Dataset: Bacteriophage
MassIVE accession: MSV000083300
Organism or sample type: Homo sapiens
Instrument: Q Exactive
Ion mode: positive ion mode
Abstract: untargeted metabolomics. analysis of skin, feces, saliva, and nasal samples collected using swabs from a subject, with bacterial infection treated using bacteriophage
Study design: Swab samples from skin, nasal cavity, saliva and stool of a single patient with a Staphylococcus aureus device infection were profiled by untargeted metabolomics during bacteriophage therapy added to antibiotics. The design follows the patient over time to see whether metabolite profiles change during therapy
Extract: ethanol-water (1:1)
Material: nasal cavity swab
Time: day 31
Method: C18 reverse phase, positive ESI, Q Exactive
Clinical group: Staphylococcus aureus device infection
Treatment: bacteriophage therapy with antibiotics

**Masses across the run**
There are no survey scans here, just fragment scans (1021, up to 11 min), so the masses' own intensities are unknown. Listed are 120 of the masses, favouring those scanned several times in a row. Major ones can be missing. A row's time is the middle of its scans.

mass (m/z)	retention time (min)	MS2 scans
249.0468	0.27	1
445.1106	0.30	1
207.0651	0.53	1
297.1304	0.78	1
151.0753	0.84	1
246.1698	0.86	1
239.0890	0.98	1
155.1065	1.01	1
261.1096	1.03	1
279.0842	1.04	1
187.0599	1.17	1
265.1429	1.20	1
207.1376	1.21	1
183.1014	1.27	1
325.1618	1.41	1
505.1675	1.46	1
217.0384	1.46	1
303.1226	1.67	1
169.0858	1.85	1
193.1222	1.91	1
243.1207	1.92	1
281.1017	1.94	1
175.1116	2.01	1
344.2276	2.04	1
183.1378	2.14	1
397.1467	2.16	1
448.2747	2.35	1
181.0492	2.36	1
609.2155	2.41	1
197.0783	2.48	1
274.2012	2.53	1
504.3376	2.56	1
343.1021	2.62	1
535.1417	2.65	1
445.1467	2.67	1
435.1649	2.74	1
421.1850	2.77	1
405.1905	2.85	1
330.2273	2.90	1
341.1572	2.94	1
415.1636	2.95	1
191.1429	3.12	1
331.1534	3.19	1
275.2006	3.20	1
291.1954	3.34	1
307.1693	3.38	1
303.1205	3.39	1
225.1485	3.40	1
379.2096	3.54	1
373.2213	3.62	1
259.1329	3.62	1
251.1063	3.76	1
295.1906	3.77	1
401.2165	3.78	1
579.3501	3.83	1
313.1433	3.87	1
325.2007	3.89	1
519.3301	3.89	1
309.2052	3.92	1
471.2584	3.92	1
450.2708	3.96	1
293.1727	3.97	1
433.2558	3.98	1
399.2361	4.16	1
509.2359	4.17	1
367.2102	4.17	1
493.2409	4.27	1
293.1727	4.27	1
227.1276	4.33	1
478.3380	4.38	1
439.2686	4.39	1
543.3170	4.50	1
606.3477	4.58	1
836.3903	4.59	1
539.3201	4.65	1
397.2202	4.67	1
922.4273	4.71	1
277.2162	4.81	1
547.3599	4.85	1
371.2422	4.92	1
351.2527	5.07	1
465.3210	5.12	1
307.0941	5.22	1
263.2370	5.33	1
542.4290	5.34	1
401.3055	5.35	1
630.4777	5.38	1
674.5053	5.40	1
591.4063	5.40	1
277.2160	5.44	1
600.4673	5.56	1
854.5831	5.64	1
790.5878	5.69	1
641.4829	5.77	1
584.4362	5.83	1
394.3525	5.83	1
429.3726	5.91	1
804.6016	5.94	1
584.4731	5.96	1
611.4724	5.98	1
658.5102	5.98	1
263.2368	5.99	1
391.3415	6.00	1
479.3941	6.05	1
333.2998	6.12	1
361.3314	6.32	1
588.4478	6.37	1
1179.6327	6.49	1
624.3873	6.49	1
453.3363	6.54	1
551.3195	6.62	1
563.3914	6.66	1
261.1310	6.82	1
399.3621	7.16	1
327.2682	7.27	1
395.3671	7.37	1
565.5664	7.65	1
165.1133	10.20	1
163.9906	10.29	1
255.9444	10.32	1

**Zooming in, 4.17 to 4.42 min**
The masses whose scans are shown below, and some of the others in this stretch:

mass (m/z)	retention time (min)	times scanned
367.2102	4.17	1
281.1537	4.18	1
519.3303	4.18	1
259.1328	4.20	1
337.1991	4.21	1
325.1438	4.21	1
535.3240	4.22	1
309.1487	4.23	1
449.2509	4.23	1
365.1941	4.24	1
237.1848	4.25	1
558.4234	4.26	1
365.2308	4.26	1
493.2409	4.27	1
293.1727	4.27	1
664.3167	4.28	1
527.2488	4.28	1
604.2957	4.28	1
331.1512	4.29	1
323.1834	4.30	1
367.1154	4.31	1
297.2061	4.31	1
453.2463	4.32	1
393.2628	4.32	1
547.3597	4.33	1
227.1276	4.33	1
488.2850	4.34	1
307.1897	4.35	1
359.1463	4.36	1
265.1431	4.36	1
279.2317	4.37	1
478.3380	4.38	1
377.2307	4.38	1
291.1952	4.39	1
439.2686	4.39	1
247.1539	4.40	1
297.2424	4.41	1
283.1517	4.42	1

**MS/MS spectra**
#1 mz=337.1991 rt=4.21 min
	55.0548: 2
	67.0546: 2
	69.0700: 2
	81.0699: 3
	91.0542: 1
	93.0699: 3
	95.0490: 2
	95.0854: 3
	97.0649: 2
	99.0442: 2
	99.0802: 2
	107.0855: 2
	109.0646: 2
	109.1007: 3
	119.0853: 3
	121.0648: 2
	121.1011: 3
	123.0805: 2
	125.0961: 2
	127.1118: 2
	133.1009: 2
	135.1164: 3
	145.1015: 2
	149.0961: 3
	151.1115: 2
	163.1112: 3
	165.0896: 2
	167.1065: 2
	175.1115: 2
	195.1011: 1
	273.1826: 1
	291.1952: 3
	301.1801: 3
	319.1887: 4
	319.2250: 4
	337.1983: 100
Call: Ion formula probably C17H30NaO5+. A better scan would help confirm this. (p = 0.70).
Annotated peaks:
337.1983: precursor
319.1887: C17H28NaO4+ (loss of H2O)
273.1826: C16H26NaO2+ (loss of CH2O2 + H2O)
195.1011: C11H15O3+
175.1115: C12H15O+
167.1065: C10H15O2+
163.1112: C11H15O+
151.1115: C10H15O+
149.0961: C10H13O+
145.1015: C11H13+
135.1164: C10H15+
133.1009: C10H13+
127.1118: C8H15O+
125.0961: C8H13O+
123.0805: C8H11O+
121.1011: C9H13+
121.0648: C8H9O+
119.0853: C9H11+
109.1007: C8H13+
109.0646: C7H9O+
107.0855: C8H11+
99.0802: C6H11O+
99.0442: C5H7O2+
97.0649: C6H9O+
95.0854: C7H11+
95.0490: C6H7O+
93.0699: C7H9+
91.0542: C7H7+
81.0699: C6H9+
69.0700: C5H9+
67.0546: C5H7+
55.0548: C4H7+

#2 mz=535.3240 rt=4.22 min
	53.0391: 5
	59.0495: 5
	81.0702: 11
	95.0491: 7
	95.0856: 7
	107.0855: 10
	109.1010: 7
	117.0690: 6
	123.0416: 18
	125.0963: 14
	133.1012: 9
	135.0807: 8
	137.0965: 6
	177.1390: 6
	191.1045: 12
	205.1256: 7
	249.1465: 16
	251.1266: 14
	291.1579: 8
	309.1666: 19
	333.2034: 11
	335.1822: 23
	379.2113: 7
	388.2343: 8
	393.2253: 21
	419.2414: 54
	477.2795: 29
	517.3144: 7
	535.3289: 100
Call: Losses from the precursor: H2O to 517.3144. Small ions: 137.0965 C9H13O+, 135.0807 C9H11O+, 133.1012 C10H13+, 125.0963 C8H13O+, 109.1010 C8H13+, 107.0855 C8H11+, 95.0856 C7H11+, 95.0491 C6H7O+, 81.0702 C6H9+, 59.0495 C3H7O+.

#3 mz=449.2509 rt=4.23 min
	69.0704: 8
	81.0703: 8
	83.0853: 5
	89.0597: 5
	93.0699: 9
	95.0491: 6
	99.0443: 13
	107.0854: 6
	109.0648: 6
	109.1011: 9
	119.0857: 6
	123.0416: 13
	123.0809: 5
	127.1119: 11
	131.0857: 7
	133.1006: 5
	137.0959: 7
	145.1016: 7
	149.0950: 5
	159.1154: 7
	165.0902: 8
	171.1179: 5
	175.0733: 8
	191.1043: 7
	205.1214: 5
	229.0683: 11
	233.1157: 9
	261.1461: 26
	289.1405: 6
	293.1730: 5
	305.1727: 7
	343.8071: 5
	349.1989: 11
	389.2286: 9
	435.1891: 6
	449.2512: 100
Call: Ion formula probably C23H38NaO7+. (p = 0.74).
Annotated peaks:
449.2512: precursor
349.1989: C18H30NaO5+
305.1727: C16H26NaO4+
293.1730: C15H26NaO4+
289.1405: C15H22NaO4+
261.1461: C14H22NaO3+
233.1157: C12H18NaO3+
229.0683: C8H14NaO6+
205.1214: C13H17O2+
191.1043: C10H16NaO2+
175.0733: C9H12NaO2+
165.0902: C10H13O2+
145.1016: C11H13+
137.0959: C9H13O+
133.1006: C10H13+
131.0857: C10H11+
127.1119: C8H15O+
123.0809: C8H11O+
123.0416: C5H8NaO2+
119.0857: C9H11+
109.1011: C8H13+
109.0648: C7H9O+
107.0854: C8H11+
99.0443: C5H7O2+
95.0491: C6H7O+
93.0699: C7H9+
89.0597: C4H9O2+
83.0853: C6H11+
81.0703: C6H9+
69.0704: C5H9+

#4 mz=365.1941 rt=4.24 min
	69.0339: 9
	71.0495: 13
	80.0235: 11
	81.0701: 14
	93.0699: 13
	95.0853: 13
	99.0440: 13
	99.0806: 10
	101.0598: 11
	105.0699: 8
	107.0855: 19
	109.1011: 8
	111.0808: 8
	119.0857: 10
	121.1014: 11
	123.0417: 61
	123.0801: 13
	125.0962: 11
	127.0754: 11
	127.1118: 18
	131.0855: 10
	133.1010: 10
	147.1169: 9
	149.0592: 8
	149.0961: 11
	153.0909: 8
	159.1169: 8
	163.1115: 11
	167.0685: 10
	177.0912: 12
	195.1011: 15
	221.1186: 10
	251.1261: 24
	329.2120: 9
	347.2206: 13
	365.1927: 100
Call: Small ions: 163.1115 C11H15O+, 159.1169 C12H15+, 149.0961 C10H13O+, 147.1169 C11H15+, 133.1010 C10H13+, 131.0855 C10H11+, 127.1118 C8H15O+, 127.0754 C7H11O2+, 125.0962 C8H13O+, 123.0801 C8H11O+, 121.1014 C9H13+, 119.0857 C9H11+, 111.0808 C7H11O+, 109.1011 C8H13+, 107.0855 C8H11+, 105.0699 C8H9+, 101.0598 C5H9O2+, 99.0806 C6H11O+, 99.0440 C5H7O2+, 95.0853 C7H11+, 93.0699 C7H9+, 81.0701 C6H9+, 71.0495 C4H7O+, 69.0339 C4H5O+. Ranked ion formulas (unconfirmed): C18H30NaO6+, score 0.16.

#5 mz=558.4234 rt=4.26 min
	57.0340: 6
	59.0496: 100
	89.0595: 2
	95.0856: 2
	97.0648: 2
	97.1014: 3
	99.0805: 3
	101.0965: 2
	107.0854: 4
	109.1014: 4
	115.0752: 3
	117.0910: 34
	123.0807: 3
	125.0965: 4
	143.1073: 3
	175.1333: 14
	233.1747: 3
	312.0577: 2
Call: [M+NH4]+ of C27H56O10, probably PPG (9), CC(O)COC(C)COC(C)COC(C)COC(C)COC(C)COC(C)COC(C)COC(C)CO. (p = 0.89). Class: Organooxygen compounds.
Ranked candidates for C27H56O10 [M+NH4]+:
PPG (9), CC(O)COC(C)COC(C)COC(C)COC(C)COC(C)COC(C)COC(C)COC(C)CO: 89%
something else: 11%
Annotated peaks:
175.1333: C9H19O3+
125.0965: C8H13O+
117.0910: C6H13O2+
59.0496: C3H7O+
57.0340: C3H5O+

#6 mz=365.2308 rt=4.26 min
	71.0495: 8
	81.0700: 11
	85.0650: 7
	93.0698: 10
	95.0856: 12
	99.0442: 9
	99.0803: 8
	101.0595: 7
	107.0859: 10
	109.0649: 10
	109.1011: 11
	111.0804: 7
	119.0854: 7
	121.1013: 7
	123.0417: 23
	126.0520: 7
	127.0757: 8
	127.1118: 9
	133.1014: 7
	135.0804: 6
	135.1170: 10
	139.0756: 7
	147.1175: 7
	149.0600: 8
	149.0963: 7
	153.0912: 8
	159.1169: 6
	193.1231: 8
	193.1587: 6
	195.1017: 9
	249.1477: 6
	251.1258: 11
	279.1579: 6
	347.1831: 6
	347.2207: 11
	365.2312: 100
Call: Losses from the precursor: H2O to 347.2207. Small ions: 159.1169 C12H15+, 153.0912 C9H13O2+, 149.0963 C10H13O+, 139.0756 C8H11O2+, 135.1170 C10H15+, 135.0804 C9H11O+, 133.1014 C10H13+, 127.1118 C8H15O+, 127.0757 C7H11O2+, 121.1013 C9H13+, 119.0854 C9H11+, 111.0804 C7H11O+, 109.1011 C8H13+, 109.0649 C7H9O+, 107.0859 C8H11+, 101.0595 C5H9O2+, 99.0803 C6H11O+, 99.0442 C5H7O2+, 95.0856 C7H11+, 93.0698 C7H9+, 85.0650 C5H9O+, 81.0700 C6H9+, 71.0495 C4H7O+.

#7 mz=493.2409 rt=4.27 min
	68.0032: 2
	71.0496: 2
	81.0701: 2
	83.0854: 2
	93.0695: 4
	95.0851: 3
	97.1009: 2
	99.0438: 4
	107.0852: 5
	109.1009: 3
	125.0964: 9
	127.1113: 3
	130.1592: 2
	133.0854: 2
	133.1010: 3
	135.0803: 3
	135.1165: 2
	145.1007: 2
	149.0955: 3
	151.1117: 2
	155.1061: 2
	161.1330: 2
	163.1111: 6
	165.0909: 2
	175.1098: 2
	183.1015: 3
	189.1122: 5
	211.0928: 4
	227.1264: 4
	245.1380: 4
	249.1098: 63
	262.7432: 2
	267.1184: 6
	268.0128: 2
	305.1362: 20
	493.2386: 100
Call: Likely formula C24H38O9 ([M+Na]+, ion C24H38NaO9+). (p = 0.83).
Annotated peaks:
493.2386: precursor
305.1362: C15H22NaO5+
249.1098: C12H18NaO4+
245.1380: C12H21O5+
189.1122: C9H17O4+
183.1015: C10H15O3+
163.1111: C11H15O+
149.0955: C10H13O+
135.0803: C9H11O+
133.1010: C10H13+
127.1113: C8H15O+
125.0964: C8H13O+
109.1009: C8H13+
107.0852: C8H11+
99.0438: C5H7O2+
95.0851: C7H11+
93.0695: C7H9+

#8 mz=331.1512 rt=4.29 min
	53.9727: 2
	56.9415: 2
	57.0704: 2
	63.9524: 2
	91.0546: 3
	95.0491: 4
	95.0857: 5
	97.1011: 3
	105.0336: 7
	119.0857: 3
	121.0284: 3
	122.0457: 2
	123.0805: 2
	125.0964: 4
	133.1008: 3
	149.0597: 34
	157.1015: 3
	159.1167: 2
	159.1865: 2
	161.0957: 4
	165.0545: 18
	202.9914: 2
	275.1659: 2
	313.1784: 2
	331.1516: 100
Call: Ion formula probably C17H24NaO5+. A better scan would help confirm this. (p = 0.81).
Annotated peaks:
331.1516: precursor
165.0545: C9H9O3+
161.0957: C11H13O+
159.1167: C12H15+
157.1015: C12H13+
149.0597: C9H9O2+
133.1008: C10H13+
125.0964: C8H13O+
123.0805: C8H11O+
121.0284: C7H5O2+
119.0857: C9H11+
105.0336: C7H5O+
97.1011: C7H13+
95.0857: C7H11+
95.0491: C6H7O+
91.0546: C7H7+
57.0704: C4H9+

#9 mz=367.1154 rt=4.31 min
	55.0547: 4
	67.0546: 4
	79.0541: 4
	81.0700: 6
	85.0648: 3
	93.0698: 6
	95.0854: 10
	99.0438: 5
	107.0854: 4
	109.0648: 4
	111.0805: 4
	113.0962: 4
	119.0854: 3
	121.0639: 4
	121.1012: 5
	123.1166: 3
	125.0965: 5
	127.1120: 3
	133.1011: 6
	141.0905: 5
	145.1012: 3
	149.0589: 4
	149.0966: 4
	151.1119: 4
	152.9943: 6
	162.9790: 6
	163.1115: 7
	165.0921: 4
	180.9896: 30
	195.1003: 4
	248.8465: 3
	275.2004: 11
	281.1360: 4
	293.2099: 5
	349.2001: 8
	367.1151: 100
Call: Ion formula probably C19H20NaO6+. A better scan would help confirm this. (p = 0.74).
Annotated peaks:
367.1151: precursor
163.1115: C11H15O+
151.1119: C10H15O+
149.0966: C10H13O+
149.0589: C9H9O2+
145.1012: C11H13+
141.0905: C8H13O2+
133.1011: C10H13+
127.1120: C8H15O+
125.0965: C8H13O+
123.1166: C9H15+
121.1012: C9H13+
121.0639: C8H9O+
119.0854: C9H11+
113.0962: C7H13O+
111.0805: C7H11O+
109.0648: C7H9O+
107.0854: C8H11+
99.0438: C5H7O2+
95.0854: C7H11+
93.0698: C7H9+
85.0648: C5H9O+
81.0700: C6H9+
79.0541: C6H7+
67.0546: C5H7+
55.0547: C4H7+

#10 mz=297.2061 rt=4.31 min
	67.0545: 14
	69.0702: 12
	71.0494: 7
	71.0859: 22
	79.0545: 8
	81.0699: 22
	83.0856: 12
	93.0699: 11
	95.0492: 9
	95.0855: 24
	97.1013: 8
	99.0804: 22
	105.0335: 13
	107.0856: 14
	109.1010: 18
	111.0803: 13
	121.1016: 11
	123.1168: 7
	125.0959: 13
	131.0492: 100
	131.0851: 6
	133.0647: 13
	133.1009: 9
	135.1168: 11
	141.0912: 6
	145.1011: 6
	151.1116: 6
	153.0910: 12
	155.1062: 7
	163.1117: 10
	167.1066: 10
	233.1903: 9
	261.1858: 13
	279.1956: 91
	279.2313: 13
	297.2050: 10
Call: Ion formula probably C17H29O4+. (p = 0.81).
Annotated peaks:
297.2050: precursor
279.1956: C17H27O3+ (loss of H2O)
261.1858: C17H25O2+ (loss of 2 H2O)
233.1903: C16H25O+ (loss of CH2O2 + H2O)
167.1066: C10H15O2+
163.1117: C11H15O+
155.1062: C9H15O2+
153.0910: C9H13O2+
151.1116: C10H15O+
145.1011: C11H13+
141.0912: C8H13O2+
135.1168: C10H15+
133.1009: C10H13+
133.0647: C9H9O+
131.0851: C10H11+
131.0492: C9H7O+
125.0959: C8H13O+
123.1168: C9H15+
121.1016: C9H13+
111.0803: C7H11O+
109.1010: C8H13+
107.0856: C8H11+
105.0335: C7H5O+
99.0804: C6H11O+
97.1013: C7H13+
95.0855: C7H11+
95.0492: C6H7O+
93.0699: C7H9+
83.0856: C6H11+
81.0699: C6H9+
79.0545: C6H7+
71.0859: C5H11+
71.0494: C4H7O+
69.0702: C5H9+
67.0545: C5H7+

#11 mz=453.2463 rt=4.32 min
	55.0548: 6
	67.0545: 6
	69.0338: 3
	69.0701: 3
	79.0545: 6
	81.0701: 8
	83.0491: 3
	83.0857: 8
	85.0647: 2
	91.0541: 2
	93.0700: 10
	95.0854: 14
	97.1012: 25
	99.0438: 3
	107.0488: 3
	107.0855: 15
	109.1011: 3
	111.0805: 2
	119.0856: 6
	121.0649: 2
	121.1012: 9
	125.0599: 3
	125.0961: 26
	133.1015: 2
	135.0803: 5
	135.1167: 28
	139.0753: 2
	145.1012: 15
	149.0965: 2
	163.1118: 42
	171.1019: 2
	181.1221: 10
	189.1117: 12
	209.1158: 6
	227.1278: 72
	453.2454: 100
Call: The ion at 227.1278 would be the monomer if this is a proton-bound dimer. Small ions: 163.1118 C11H15O+, 145.1012 C11H13+, 135.1167 C10H15+, 135.0803 C9H11O+, 125.0961 C8H13O+, 121.1012 C9H13+, 119.0856 C9H11+, 107.0855 C8H11+, 97.1012 C7H13+, 95.0854 C7H11+, 93.0700 C7H9+, 83.0857 C6H11+, 81.0701 C6H9+, 79.0545 C6H7+, 67.0545 C5H7+.

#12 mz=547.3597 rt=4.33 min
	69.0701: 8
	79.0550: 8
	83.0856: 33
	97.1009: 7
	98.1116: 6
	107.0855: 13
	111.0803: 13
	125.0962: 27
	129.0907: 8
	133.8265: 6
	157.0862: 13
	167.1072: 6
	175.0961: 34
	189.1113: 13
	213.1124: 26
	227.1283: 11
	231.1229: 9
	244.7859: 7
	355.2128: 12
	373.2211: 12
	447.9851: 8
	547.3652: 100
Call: Small ions: 157.0862 C8H13O3+, 129.0907 C7H13O2+, 125.0962 C8H13O+, 111.0803 C7H11O+, 107.0855 C8H11+, 97.1009 C7H13+, 83.0856 C6H11+, 69.0701 C5H9+.

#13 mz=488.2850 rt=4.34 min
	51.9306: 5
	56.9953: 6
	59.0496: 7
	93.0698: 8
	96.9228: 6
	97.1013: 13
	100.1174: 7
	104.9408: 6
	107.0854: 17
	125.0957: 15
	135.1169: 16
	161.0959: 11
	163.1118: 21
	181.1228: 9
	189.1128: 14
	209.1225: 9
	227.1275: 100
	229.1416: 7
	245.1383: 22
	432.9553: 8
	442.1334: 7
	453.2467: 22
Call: Elutes with scan 7, and together they fit one molecule, C24H38O9, as [M+Na]+ there and [M+NH4]+ here. The ion is then C24H42NO9+.
Annotated peaks:
245.1383: C12H21O5+
227.1275: C12H19O4+
189.1128: C9H17O4+
181.1228: C11H17O2+
163.1118: C11H15O+
161.0959: C11H13O+
135.1169: C10H15+
125.0957: C8H13O+
107.0854: C8H11+
97.1013: C7H13+
93.0698: C7H9+
59.0496: C3H7O+

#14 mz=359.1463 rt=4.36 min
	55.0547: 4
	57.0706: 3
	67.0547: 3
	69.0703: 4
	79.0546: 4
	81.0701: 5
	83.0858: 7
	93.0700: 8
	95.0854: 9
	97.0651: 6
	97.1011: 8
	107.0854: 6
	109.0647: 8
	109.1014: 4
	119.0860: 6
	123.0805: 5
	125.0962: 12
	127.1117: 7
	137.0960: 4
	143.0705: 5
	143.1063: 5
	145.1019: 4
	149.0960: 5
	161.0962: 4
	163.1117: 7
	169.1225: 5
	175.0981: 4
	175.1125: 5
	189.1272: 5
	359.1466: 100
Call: Ion formula probably C18H24NaO6+. (p = 0.57).
Annotated peaks:
359.1466: precursor
189.1272: C13H17O+
175.1125: C12H15O+
169.1225: C10H17O2+
163.1117: C11H15O+
161.0962: C11H13O+
149.0960: C10H13O+
145.1019: C11H13+
143.1063: C8H15O2+
143.0705: C7H11O3+
137.0960: C9H13O+
127.1117: C8H15O+
125.0962: C8H13O+
123.0805: C8H11O+
119.0860: C9H11+
109.1014: C8H13+
109.0647: C7H9O+
107.0854: C8H11+
97.1011: C7H13+
97.0651: C6H9O+
95.0854: C7H11+
93.0700: C7H9+
83.0858: C6H11+
81.0701: C6H9+
79.0546: C6H7+
69.0703: C5H9+
67.0547: C5H7+
57.0706: C4H9+
55.0547: C4H7+

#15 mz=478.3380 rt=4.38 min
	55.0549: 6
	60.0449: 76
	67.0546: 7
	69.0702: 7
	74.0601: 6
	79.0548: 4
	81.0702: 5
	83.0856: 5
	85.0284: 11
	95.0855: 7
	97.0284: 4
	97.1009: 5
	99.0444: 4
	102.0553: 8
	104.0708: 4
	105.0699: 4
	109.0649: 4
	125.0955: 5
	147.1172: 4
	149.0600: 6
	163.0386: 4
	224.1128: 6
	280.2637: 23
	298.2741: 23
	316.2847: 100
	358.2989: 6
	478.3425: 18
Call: Tentatively the lipid HexCer 18:0;O2 (C24H47NO8, [M+H]+). (p = 0.60).
Annotated peaks:
478.3425: precursor
316.2847: C18H38NO3+
298.2741: C18H36NO2+
280.2637: C18H34NO+
224.1128: C8H18NO6+
163.0386: C9H7O3+
149.0600: C9H9O2+
147.1172: C11H15+
125.0955: C8H13O+
104.0708: C4H10NO2+
102.0553: C4H8NO2+
97.1009: C7H13+
97.0284: C5H5O2+
95.0855: C7H11+
85.0284: C4H5O2+
83.0856: C6H11+
81.0702: C6H9+
79.0548: C6H7+
74.0601: C3H8NO+
69.0702: C5H9+
67.0546: C5H7+
60.0449: C2H6NO+
55.0549: C4H7+

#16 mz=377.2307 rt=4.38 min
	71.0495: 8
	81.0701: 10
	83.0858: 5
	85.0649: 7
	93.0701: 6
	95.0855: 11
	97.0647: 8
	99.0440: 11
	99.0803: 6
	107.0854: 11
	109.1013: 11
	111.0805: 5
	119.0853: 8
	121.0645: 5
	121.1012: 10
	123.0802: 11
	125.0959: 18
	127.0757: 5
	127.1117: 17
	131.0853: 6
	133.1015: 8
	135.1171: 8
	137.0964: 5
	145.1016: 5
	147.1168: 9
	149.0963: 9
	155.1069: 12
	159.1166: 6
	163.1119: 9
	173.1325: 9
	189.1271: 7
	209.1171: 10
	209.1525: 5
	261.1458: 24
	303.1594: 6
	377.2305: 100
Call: Ion formula probably C22H33O5+. (p = 0.84).
Annotated peaks:
377.2305: precursor
303.1594: C18H23O4+ (loss of C4H10O)
209.1171: C12H17O3+
189.1271: C13H17O+
173.1325: C13H17+
163.1119: C11H15O+
159.1166: C12H15+
155.1069: C9H15O2+
149.0963: C10H13O+
147.1168: C11H15+
145.1016: C11H13+
137.0964: C9H13O+
135.1171: C10H15+
133.1015: C10H13+
131.0853: C10H11+
127.1117: C8H15O+
127.0757: C7H11O2+
125.0959: C8H13O+
123.0802: C8H11O+
121.1012: C9H13+
121.0645: C8H9O+
119.0853: C9H11+
111.0805: C7H11O+
109.1013: C8H13+
107.0854: C8H11+
99.0803: C6H11O+
99.0440: C5H7O2+
97.0647: C6H9O+
95.0855: C7H11+
93.0701: C7H9+
85.0649: C5H9O+
83.0858: C6H11+
81.0701: C6H9+
71.0495: C4H7O+

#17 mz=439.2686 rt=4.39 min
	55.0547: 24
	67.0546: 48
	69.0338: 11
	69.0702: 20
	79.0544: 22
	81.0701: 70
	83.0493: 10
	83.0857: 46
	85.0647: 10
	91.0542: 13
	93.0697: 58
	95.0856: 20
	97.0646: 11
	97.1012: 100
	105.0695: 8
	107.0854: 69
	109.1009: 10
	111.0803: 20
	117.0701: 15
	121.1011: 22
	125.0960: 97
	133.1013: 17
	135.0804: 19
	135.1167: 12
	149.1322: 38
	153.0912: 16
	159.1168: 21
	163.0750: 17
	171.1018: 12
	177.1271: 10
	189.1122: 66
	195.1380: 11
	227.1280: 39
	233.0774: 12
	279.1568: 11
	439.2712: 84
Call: Ion formula probably C24H39O7+. (p = 0.74).
Annotated peaks:
439.2712: precursor
227.1280: C12H19O4+
195.1380: C12H19O2+
189.1122: C9H17O4+
177.1271: C12H17O+
171.1018: C9H15O3+
163.0750: C10H11O2+
159.1168: C12H15+
153.0912: C9H13O2+
149.1322: C11H17+
135.1167: C10H15+
135.0804: C9H11O+
133.1013: C10H13+
125.0960: C8H13O+
121.1011: C9H13+
117.0701: C9H9+
111.0803: C7H11O+
109.1009: C8H13+
107.0854: C8H11+
105.0695: C8H9+
97.1012: C7H13+
97.0646: C6H9O+
95.0856: C7H11+
93.0697: C7H9+
91.0542: C7H7+
85.0647: C5H9O+
83.0857: C6H11+
83.0493: C5H7O+
81.0701: C6H9+
79.0544: C6H7+
69.0702: C5H9+
69.0338: C4H5O+
67.0546: C5H7+
55.0547: C4H7+

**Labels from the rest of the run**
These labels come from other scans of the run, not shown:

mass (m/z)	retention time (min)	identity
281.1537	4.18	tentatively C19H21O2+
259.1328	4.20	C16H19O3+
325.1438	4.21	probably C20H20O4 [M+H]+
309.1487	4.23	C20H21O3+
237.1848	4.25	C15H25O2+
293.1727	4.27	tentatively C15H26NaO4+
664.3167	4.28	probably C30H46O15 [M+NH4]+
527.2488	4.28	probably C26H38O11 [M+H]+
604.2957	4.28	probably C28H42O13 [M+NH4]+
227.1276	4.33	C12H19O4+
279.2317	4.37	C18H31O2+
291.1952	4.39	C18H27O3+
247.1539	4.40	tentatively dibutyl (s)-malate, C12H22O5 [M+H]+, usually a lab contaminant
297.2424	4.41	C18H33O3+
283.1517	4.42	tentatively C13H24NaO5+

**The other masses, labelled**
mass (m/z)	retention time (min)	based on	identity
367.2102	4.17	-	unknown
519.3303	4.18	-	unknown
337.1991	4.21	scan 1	tentatively C17H30NaO5+
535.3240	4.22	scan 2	unknown
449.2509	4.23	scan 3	tentatively C23H38NaO7+
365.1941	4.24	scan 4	unknown
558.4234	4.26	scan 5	likely PPG (9), C27H56O10 [M+NH4]+, usually a lab contaminant
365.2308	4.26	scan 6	unknown
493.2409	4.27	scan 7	probably C24H38O9 [M+Na]+
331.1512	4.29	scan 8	tentatively C17H24NaO5+
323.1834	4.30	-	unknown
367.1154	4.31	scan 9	tentatively C19H20NaO6+
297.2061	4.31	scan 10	tentatively C17H29O4+
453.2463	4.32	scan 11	unknown
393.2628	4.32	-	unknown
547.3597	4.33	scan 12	unknown
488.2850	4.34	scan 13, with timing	probably [M+NH4]+ of the molecule that gives 493.2409 (C24H38O9)
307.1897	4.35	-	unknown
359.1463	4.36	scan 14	tentatively C18H24NaO6+
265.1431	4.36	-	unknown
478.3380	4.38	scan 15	tentatively HexCer 18:0;O2, C24H47NO8 [M+H]+
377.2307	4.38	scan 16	tentatively C22H33O5+
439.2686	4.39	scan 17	tentatively C24H39O7+

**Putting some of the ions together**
- At 4.27 min, 2 masses probably come from one molecule, C24H38O9: 493.2409 [M+Na]+ and 488.2850 [M+NH4]+.